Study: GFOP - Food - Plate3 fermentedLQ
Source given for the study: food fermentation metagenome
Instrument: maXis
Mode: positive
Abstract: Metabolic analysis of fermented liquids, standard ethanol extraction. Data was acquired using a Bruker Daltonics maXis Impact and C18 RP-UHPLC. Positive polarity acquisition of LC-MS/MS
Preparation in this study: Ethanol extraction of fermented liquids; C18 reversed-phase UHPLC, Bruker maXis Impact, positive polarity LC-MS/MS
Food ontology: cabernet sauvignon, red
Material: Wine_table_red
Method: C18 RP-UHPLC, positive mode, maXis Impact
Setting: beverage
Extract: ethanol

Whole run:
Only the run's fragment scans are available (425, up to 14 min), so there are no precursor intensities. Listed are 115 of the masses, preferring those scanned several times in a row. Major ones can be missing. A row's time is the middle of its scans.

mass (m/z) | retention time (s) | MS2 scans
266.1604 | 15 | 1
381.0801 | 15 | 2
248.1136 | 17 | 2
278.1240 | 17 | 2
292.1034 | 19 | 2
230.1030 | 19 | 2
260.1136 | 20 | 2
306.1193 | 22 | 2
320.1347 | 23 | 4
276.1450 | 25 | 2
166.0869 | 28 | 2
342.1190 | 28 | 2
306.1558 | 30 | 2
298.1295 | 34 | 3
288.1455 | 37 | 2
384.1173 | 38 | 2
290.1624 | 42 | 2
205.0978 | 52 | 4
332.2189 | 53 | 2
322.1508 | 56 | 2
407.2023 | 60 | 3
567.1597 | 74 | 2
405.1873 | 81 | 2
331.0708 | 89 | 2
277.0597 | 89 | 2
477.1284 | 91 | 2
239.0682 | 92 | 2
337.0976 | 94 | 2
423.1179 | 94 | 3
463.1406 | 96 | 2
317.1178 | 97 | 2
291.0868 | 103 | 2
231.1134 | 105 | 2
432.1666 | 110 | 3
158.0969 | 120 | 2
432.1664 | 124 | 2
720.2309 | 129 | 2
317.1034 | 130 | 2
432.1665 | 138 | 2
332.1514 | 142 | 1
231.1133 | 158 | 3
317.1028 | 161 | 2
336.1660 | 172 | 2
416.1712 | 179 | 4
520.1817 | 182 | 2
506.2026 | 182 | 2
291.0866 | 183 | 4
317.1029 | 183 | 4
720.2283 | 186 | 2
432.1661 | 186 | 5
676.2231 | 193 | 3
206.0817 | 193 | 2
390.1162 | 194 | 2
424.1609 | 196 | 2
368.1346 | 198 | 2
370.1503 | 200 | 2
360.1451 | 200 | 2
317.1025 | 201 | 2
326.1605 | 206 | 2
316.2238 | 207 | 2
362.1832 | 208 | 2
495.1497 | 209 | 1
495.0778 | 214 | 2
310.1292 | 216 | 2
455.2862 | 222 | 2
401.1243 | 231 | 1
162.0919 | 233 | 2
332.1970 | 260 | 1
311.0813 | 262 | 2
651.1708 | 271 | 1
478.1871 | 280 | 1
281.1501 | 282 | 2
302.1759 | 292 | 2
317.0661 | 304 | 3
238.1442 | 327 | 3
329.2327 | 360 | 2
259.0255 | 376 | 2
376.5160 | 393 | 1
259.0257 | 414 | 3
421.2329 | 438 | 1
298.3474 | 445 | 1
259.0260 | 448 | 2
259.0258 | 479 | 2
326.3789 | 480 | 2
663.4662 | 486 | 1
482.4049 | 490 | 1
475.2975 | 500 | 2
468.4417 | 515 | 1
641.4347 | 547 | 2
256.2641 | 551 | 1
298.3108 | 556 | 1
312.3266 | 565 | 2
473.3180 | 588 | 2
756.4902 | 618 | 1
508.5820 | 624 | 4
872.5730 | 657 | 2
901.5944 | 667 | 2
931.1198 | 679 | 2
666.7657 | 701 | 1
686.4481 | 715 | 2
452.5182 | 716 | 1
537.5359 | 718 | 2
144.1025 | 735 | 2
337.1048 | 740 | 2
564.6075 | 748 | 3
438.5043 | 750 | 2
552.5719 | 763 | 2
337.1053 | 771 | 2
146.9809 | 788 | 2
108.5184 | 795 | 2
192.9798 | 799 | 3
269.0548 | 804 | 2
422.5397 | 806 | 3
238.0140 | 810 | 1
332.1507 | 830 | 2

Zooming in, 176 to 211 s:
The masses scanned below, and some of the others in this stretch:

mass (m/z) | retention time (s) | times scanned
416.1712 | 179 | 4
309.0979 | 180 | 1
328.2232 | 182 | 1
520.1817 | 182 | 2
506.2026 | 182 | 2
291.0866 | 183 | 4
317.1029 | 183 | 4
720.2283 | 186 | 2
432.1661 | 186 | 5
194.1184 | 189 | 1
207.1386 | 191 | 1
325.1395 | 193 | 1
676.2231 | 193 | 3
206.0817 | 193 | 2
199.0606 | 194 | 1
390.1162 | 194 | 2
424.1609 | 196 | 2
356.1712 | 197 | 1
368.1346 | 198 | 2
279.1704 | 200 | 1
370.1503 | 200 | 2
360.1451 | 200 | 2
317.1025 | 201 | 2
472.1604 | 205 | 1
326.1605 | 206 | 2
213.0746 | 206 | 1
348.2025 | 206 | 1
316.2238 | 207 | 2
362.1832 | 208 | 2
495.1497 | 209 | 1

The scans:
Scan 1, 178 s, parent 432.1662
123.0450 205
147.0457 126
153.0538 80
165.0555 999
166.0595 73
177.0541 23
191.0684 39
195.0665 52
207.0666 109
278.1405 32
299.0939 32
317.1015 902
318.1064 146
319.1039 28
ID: Ion formula probably C22H26NO8+. (p = 0.81).
Assigned peaks: 207.0666 C11H11O4+; 195.0665 C10H11O4+; 165.0555 C9H9O3+; 123.0450 C7H7O2+

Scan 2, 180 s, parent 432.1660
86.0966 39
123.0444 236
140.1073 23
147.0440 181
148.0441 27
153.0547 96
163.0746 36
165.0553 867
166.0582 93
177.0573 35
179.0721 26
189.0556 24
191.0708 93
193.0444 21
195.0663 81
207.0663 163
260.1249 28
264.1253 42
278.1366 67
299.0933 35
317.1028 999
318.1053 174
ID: Ion formula probably C22H26NO8+. (p = 0.81).
Assigned peaks: 317.1028 C17H17O6+; 207.0663 C11H11O4+; 195.0663 C10H11O4+; 191.0708 C11H11O3+; 165.0553 C9H9O3+; 153.0547 C8H9O3+; 147.0440 C9H7O2+; 123.0444 C7H7O2+

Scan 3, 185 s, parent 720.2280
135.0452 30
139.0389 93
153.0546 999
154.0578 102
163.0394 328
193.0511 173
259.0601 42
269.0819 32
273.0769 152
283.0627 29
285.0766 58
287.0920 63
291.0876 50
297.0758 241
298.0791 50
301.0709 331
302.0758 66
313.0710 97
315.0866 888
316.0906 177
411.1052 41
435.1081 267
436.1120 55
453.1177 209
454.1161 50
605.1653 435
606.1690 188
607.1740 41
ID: Ion formula probably C37H38NO14+. (p = 0.74).
Assigned peaks: 605.1653 C32H29O12+; 454.1161 C23H20NO9+; 453.1177 C24H21O9+; 435.1081 C24H19O8+; 315.0866 C17H15O6+; 313.0710 C17H13O6+; 301.0709 C16H13O6+; 297.0758 C17H13O5+; 291.0876 C15H15O6+; 287.0920 C16H15O5+; 285.0766 C16H13O5+; 273.0769 C15H13O5+; 259.0601 C14H11O5+; 163.0394 C9H7O3+; 153.0546 C8H9O3+; 139.0389 C7H7O3+

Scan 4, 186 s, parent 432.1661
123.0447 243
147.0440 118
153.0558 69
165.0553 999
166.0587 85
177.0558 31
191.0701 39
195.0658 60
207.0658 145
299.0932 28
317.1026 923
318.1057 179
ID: Ion formula probably C22H26NO8+. (p = 0.81).
Assigned peaks: 317.1026 C17H17O6+; 207.0658 C11H11O4+; 195.0658 C10H11O4+; 165.0553 C9H9O3+; 153.0558 C8H9O3+; 147.0440 C9H7O2+; 123.0447 C7H7O2+

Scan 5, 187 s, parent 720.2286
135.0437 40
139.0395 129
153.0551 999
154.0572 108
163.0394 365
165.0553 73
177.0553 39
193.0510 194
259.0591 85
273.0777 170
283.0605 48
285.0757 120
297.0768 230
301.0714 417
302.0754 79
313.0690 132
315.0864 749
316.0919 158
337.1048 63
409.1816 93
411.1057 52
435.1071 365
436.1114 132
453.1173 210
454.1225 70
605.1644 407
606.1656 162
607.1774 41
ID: Ion formula probably C37H38NO14+. (p = 0.74).
Assigned peaks: 435.1071 C24H19O8+; 409.1816 C28H25O3+; 315.0864 C17H15O6+; 301.0714 C16H13O6+; 297.0768 C17H13O5+; 285.0757 C16H13O5+; 283.0605 C16H11O5+; 273.0777 C15H13O5+; 193.0510 C10H9O4+; 165.0553 C9H9O3+; 163.0394 C9H7O3+; 153.0551 C8H9O3+; 139.0395 C7H7O3+

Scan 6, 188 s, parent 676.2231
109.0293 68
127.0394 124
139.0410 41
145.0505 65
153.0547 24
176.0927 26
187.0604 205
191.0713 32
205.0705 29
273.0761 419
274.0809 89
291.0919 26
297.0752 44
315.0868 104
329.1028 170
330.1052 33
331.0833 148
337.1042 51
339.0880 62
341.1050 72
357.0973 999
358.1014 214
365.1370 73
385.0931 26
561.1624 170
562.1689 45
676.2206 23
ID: Formula candidates: C30H39NNaO15+, score 0.37. Small ions: 127.0394 C6H7O3+, 109.0293 C6H5O2+.

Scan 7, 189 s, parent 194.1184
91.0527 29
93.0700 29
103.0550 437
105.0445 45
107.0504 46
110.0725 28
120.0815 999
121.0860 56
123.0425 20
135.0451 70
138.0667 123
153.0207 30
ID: Tentatively Ethyl L-phenylalanate, CCOC(=O)C(N)Cc1ccccc1 (C11H15NO2, [M+H]+). (p = 0.63).
Assigned peaks: 135.0451 C8H7O2+ (loss of C3H9N); 120.0815 C8H10N+ (loss of C3H6O2); 107.0504 C7H7O+ (loss of C4H9NO); 103.0550 C8H7+ (loss of C3H9NO2)
Candidates for C11H15NO2 [M+H]+, with the chance of each: Ethyl L-phenylalanate, CCOC(=O)C(N)Cc1ccccc1: 63%; none of these: 37%

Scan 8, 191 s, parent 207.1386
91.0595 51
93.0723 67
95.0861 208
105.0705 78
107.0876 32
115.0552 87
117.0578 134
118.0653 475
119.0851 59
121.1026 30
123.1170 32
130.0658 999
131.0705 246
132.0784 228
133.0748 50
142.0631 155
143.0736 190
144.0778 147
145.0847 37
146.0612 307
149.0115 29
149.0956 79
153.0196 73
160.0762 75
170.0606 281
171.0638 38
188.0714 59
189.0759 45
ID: Small ions: 105.0705 C8H9+, 95.0861 C7H11+.

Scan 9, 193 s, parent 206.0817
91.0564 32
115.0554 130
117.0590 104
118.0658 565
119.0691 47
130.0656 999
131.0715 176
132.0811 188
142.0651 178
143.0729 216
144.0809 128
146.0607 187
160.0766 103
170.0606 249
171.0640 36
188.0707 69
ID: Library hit: Indolelactic acid; C11H11NO3; [M+H]+; O=C(O)C(O)Cc1c[nH]c2ccccc12. Compound class: Organoheterocyclic compounds > Indoles and derivatives.
Assigned peaks: 188.0707 C11H10NO2+ (loss of H2O); 170.0606 C11H8NO+ (loss of 2 H2O); 160.0766 C10H10NO+ (loss of CH2O2); 146.0607 C9H8NO+ (loss of C2H4O2); 144.0809 C10H10N+ (loss of CH2O3); 143.0729 C10H9N+•; 142.0651 C10H8N+ (loss of CH2O2 + H2O); 132.0811 C9H10N+ (piece *Cc1c[nH]c2ccccc12); 130.0656 C9H8N+ indolylmethyl (quinolinium); 118.0658 C8H8N+ (piece *c1c[nH]c2ccccc12); 115.0554 C9H7+ (loss of C2H5NO3)

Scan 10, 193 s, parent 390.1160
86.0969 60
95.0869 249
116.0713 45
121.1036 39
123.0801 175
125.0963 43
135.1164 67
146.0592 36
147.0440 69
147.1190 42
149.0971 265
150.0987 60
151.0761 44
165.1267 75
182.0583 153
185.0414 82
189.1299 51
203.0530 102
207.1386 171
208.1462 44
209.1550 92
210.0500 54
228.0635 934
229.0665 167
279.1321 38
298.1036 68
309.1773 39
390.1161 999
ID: C17H21NNaO8+; most likely C17H21NO8 as [M+Na]+. No structure assigned. (p = 0.96).
Assigned peaks: 390.1161 C17H21NNaO8+ precursor; 228.0635 C11H11NNaO3+; 207.1386 C13H19O2+; 203.0530 C6H12NaO6+; 182.0583 C10H9NNaO+; 151.0761 C9H11O2+; 149.0971 C10H13O+; 147.0440 C9H7O2+; 135.1164 C10H15+; 125.0963 C8H13O+; 123.0801 C8H11O+; 116.0713 C5H10NO2+; 86.0969 C5H12N+

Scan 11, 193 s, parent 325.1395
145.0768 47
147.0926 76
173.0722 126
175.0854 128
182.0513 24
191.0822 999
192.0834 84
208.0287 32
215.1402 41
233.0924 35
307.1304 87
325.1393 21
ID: Likely Quinoxalinedione + 2Methyl +, Cc1cc2[nH]c(=O)c(=O)n(CC(O)C(O)C(O)CO)c2cc1C (C15H20N2O6, [M+H]+). (p = 0.78). Likely class: Diazanaphthalenes.
Assigned peaks: 325.1393 C15H21N2O6+ precursor; 307.1304 C15H19N2O5+ (loss of H2O); 191.0822 C10H11N2O2+ (piece *n1c(=O)c(=O)[nH]c2cc(C)c(C)cc21); 173.0722 C10H9N2O+; 147.0926 C9H11N2+; 145.0768 C9H9N2+
Candidates for C15H20N2O6 [M+H]+, with the chance of each: Quinoxalinedione + 2Methyl +, Cc1cc2[nH]c(=O)c(=O)n(CC(O)C(O)C(O)CO)c2cc1C: 78%; Cc1cc2[nH]c(=O)c(=O)[nH]c2c(CC(O)C(O)C(O)CO)c1C: 5%; none of these: 17%

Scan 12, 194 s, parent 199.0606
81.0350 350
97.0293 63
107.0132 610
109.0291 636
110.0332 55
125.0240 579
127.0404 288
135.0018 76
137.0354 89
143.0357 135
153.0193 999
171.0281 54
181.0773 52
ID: [M+H]+ of C9H10O5. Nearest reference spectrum Ethyl gallate, CCOC(=O)c1cc(O)c(O)c(O)c1; the fit is partial, so an isomer is as likely. Belongs to Benzene and substituted derivatives.
Assigned peaks: 153.0193 C7H5O4+ (loss of C2H6O); 125.0240 C6H5O3+ (loss of C3H6O2); 109.0291 C6H5O2+ (loss of C3H6O3); 97.0293 C5H5O2+

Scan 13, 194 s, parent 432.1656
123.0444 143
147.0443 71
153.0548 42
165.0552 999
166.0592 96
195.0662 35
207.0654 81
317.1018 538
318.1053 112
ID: Ion formula probably C22H26NO8+. (p = 0.81).
Assigned peaks: 317.1018 C17H17O6+; 207.0654 C11H11O4+; 165.0552 C9H9O3+; 153.0548 C8H9O3+; 147.0443 C9H7O2+; 123.0444 C7H7O2+

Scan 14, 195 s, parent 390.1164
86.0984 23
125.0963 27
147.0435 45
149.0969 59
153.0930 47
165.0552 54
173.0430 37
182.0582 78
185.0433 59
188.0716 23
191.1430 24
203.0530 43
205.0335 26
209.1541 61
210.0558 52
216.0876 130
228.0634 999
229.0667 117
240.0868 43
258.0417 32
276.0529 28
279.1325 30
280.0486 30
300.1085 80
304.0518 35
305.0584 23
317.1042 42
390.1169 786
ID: C17H21NNaO8+; most likely C17H21NO8 as [M+Na]+. No structure assigned. (p = 0.86). Likely class: Indoles and derivatives.
Assigned peaks: 390.1169 C17H21NNaO8+ precursor; 317.1042 C17H17O6+; 300.1085 C13H18NO7+ (loss of C4H3NaO); 240.0868 C11H14NO5+; 228.0634 C11H11NNaO3+; 216.0876 C9H14NO5+; 210.0558 C13H8NO2+; 203.0530 C6H12NaO6+; 185.0433 C6H10NaO5+; 182.0582 C10H9NNaO+; 165.0552 C9H9O3+; 149.0969 C10H13O+
Candidates for C17H21NO8 [M+Na]+, with the chance of each: O=C(O)C(Cc1c[nH]c2ccccc12)OC1OC(CO)C(O)C(O)C1O (in silico): 15%; none of these: 85%

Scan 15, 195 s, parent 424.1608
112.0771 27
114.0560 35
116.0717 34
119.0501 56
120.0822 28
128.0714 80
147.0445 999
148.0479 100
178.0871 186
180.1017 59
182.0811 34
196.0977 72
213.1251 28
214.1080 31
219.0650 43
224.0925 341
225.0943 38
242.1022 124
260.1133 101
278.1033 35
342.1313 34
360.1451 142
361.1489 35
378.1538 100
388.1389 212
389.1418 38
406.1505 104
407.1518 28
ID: C20H26NO9+; most likely C20H25NO9 as [M+H]+. No structure assigned. (p = 0.99).
Assigned peaks: 406.1505 C20H24NO8+ (loss of H2O); 388.1389 C20H22NO7+ (loss of 2 H2O); 360.1451 C19H22NO6+ (loss of CH2O2 + H2O); 260.1133 C11H18NO6+; 242.1022 C11H16NO5+; 224.0925 C11H14NO4+; 219.0650 C12H11O4+; 196.0977 C10H14NO3+; 180.1017 C10H14NO2+; 178.0871 C10H12NO2+; 147.0445 C9H7O2+; 128.0714 C6H10NO2+; 119.0501 C8H7O+
Candidates for C20H25NO9 [M+H]+, with the chance of each: O=C(C=Cc1ccc(O)cc1)OCC1OC(O)(CN2CCCC2C(=O)O)C(O)C1O (in silico): 10%; O=C(C=Cc1ccc(O)cc1)OC1COC(O)(CN2CCCC2C(=O)O)C(O)C1O (in silico): 4%; none of these: 86%

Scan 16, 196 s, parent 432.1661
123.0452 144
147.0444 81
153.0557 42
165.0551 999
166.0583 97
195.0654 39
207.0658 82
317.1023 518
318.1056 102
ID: Ion formula probably C22H26NO8+. (p = 0.81).
Assigned peaks: 317.1023 C17H17O6+; 207.0658 C11H11O4+; 165.0551 C9H9O3+; 153.0557 C8H9O3+; 147.0444 C9H7O2+; 123.0452 C7H7O2+

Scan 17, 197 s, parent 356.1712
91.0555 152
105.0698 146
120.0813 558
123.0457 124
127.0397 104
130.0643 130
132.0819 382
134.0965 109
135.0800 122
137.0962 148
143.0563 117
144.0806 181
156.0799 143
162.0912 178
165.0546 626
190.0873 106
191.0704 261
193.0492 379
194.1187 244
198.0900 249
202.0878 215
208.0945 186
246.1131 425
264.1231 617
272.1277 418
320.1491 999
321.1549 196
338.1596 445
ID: C17H26NO7+; most likely C17H25NO7 as [M+H]+. No structure assigned. (p = 0.95). Likely class: Carboxylic acids and derivatives.
Assigned peaks: 338.1596 C17H24NO6+ (loss of H2O); 320.1491 C17H22NO5+ (loss of 2 H2O); 264.1231 C14H18NO4+ (loss of C3H8O3); 246.1131 C14H16NO3+; 198.0900 C10H14O4+•; 194.1187 C11H16NO2+; 193.0492 C10H9O4+; 191.0704 C11H11O3+; 190.0873 C11H12NO2+; 165.0546 C9H9O3+; 162.0912 C10H12NO+; 144.0806 C10H10N+; 137.0962 C9H13O+; 135.0800 C9H11O+; 134.0965 C9H12N+; 132.0819 C9H10N+; 127.0397 C6H7O3+; 120.0813 C8H10N+; 105.0698 C8H9+

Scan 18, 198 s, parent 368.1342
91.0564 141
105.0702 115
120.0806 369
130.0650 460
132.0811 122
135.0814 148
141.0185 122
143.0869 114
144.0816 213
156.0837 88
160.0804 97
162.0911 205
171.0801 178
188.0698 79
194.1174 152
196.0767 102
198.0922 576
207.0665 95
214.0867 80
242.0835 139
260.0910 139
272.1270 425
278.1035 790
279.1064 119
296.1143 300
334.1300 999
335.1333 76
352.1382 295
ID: Appears at about the same time as scan 10, and the two masses fit one molecule, C17H21NO8, as [M+Na]+ there and [M+H]+ here. The ion is then C17H22NO8+.
Assigned peaks: 296.1143 C14H18NO6+ (loss of C3H4O2); 278.1035 C14H16NO5+ (loss of C3H6O3); 272.1270 C13H20O6+•; 260.0910 C11H16O7+•; 214.0867 C13H12NO2+; 207.0665 C11H11O4+; 198.0922 C13H12NO+; 196.0767 C13H10NO+; 194.1174 C11H16NO2+; 171.0801 C12H11O+; 162.0911 C10H12NO+; 144.0816 C10H10N+; 143.0869 C11H11+; 141.0185 C6H5O4+; 135.0814 C9H11O+; 132.0811 C9H10N+; 130.0650 C9H8N+; 120.0806 C8H10N+; 105.0702 C8H9+

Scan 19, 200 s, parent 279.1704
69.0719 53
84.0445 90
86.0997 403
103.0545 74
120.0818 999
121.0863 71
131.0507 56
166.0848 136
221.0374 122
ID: [M+H]+ of C15H22N2O3; a weak lead is H-Phe-Leu-OH, CC(C)CC(NC(=O)C(N)Cc1ccccc1)C(=O)O or something close to it. (p = 0.54). Likely class: Carboxylic acids and derivatives.
Assigned peaks: 120.0818 C8H10N+; 103.0545 C8H7+; 84.0445 C4H6NO+

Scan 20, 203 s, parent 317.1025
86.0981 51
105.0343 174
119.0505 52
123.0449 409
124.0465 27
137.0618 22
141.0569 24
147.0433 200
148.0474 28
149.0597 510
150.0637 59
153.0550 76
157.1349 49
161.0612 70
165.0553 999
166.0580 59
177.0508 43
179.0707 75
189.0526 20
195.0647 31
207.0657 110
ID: C17H17O6+; most likely C17H16O6 as [M+H]+. No structure assigned. (p = 0.84).
Assigned peaks: 207.0657 C11H11O4+; 179.0707 C10H11O3+; 165.0553 C9H9O3+; 153.0550 C8H9O3+; 149.0597 C9H9O2+; 123.0449 C7H7O2+; 119.0505 C8H7O+; 105.0343 C7H5O+

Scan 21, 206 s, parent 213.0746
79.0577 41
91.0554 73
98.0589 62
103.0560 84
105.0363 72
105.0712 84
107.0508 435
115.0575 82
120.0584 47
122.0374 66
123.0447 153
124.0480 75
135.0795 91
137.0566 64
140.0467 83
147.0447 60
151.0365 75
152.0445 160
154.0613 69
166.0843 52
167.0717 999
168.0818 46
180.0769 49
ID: Ion formula probably C8H14NaO5+. Another ion of the same compound would help confirm this.

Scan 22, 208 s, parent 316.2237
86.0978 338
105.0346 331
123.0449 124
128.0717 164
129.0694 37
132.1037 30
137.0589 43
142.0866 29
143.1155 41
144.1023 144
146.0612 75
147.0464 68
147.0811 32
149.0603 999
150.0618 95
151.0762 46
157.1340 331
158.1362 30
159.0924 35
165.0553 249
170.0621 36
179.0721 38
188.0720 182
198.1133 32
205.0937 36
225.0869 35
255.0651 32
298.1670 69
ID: C15H30N3O4+; most likely C15H29N3O4 as [M+H]+. No structure assigned. This scan alone may not settle the call. (p = 0.91).
Assigned peaks: 165.0553 C9H9O3+; 157.1340 C8H17N2O+; 151.0762 C9H11O2+; 149.0603 C9H9O2+; 146.0612 C9H8NO+; 144.1023 C7H14NO2+; 128.0717 C6H10NO2+; 123.0449 C7H7O2+; 105.0346 C7H5O+
Candidates for C15H29N3O4 [M+H]+, with the chance of each: Ala-Ile-Ile, CCC(C)C(NC(=O)C(NC(=O)C(C)N)C(C)CC)C(=O)O: 7%; Ala-Ile-Leu, CCC(C)C(NC(=O)C(C)N)C(=O)NC(CC(C)C)C(=O)O: 5%; Ala-Leu-Ile, CCC(C)C(NC(=O)C(CC(C)C)NC(=O)C(C)N)C(=O)O: 4%; Ala-Leu-Leu, CC(C)CC(NC(=O)C(CC(C)C)NC(=O)C(C)N)C(=O)O: 3%; none of these: 81%

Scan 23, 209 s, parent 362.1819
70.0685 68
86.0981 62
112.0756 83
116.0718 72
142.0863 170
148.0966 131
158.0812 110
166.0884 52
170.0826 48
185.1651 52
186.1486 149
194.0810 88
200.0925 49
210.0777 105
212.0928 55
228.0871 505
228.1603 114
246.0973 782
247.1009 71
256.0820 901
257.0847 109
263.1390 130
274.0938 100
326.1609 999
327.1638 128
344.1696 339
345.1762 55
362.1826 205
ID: C16H28NO8+; most likely C16H27NO8 as [M+H]+. No structure assigned. (p = 0.78).
Assigned peaks: 362.1826 C16H28NO8+ precursor; 326.1609 C16H24NO6+ (loss of 2 H2O); 274.0938 C11H16NO7+ (loss of C5H12O); 246.0973 C10H16NO6+; 228.1603 C12H22NO3+; 228.0871 C10H14NO5+; 212.0928 C10H14NO4+; 200.0925 C9H14NO4+; 194.0810 C10H12NO3+; 186.1486 C10H20NO2+; 170.0826 C8H12NO3+; 158.0812 C7H12NO3+; 148.0966 C6H14NO3+; 142.0863 C7H12NO2+; 116.0718 C5H10NO2+; 112.0756 C6H10NO+

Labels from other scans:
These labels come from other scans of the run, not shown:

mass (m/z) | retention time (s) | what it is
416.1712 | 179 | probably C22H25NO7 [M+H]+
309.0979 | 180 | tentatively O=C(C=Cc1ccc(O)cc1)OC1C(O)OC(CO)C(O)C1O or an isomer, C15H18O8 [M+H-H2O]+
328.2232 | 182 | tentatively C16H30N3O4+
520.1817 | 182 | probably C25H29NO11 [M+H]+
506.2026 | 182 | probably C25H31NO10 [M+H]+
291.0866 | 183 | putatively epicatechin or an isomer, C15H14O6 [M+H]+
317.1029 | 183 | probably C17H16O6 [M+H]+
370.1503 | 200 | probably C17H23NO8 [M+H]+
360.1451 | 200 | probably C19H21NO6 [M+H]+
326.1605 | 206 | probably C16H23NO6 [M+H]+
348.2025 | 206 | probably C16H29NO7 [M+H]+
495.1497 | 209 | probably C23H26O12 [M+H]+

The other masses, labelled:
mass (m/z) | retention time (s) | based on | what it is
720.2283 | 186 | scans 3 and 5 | tentatively C37H38NO14+
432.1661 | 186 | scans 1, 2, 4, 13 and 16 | tentatively C22H26NO8+
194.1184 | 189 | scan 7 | tentatively Ethyl L-phenylalanate, C11H15NO2 [M+H]+
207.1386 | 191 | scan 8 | unknown
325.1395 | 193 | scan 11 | likely Quinoxalinedione + 2Methyl +, C15H20N2O6 [M+H]+
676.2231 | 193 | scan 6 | unknown
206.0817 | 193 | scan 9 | putatively Indolelactic acid, C11H11NO3 [M+H]+
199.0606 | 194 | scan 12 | tentatively Ethyl gallate or an isomer, C9H10O5 [M+H]+
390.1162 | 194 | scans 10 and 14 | probably C17H21NO8 [M+Na]+
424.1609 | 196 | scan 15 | probably C20H25NO9 [M+H]+
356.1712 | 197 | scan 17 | probably C17H25NO7 [M+H]+
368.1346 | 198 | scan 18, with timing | probably [M+H]+ of the molecule that gives 390.1162 (C17H21NO8)
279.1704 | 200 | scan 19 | tentatively H-Phe-Leu-OH or an isomer, C15H22N2O3 [M+H]+
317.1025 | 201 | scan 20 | probably C17H16O6 [M+H]+
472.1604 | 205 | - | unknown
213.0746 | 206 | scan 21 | tentatively C8H14NaO5+
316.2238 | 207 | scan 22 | probably C15H29N3O4 [M+H]+
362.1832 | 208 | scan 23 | probably C16H27NO8 [M+H]+

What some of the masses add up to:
- At 194 s, 2 masses probably come from one molecule, C17H21NO8: 390.1162 [M+Na]+ and 368.1346 [M+H]+.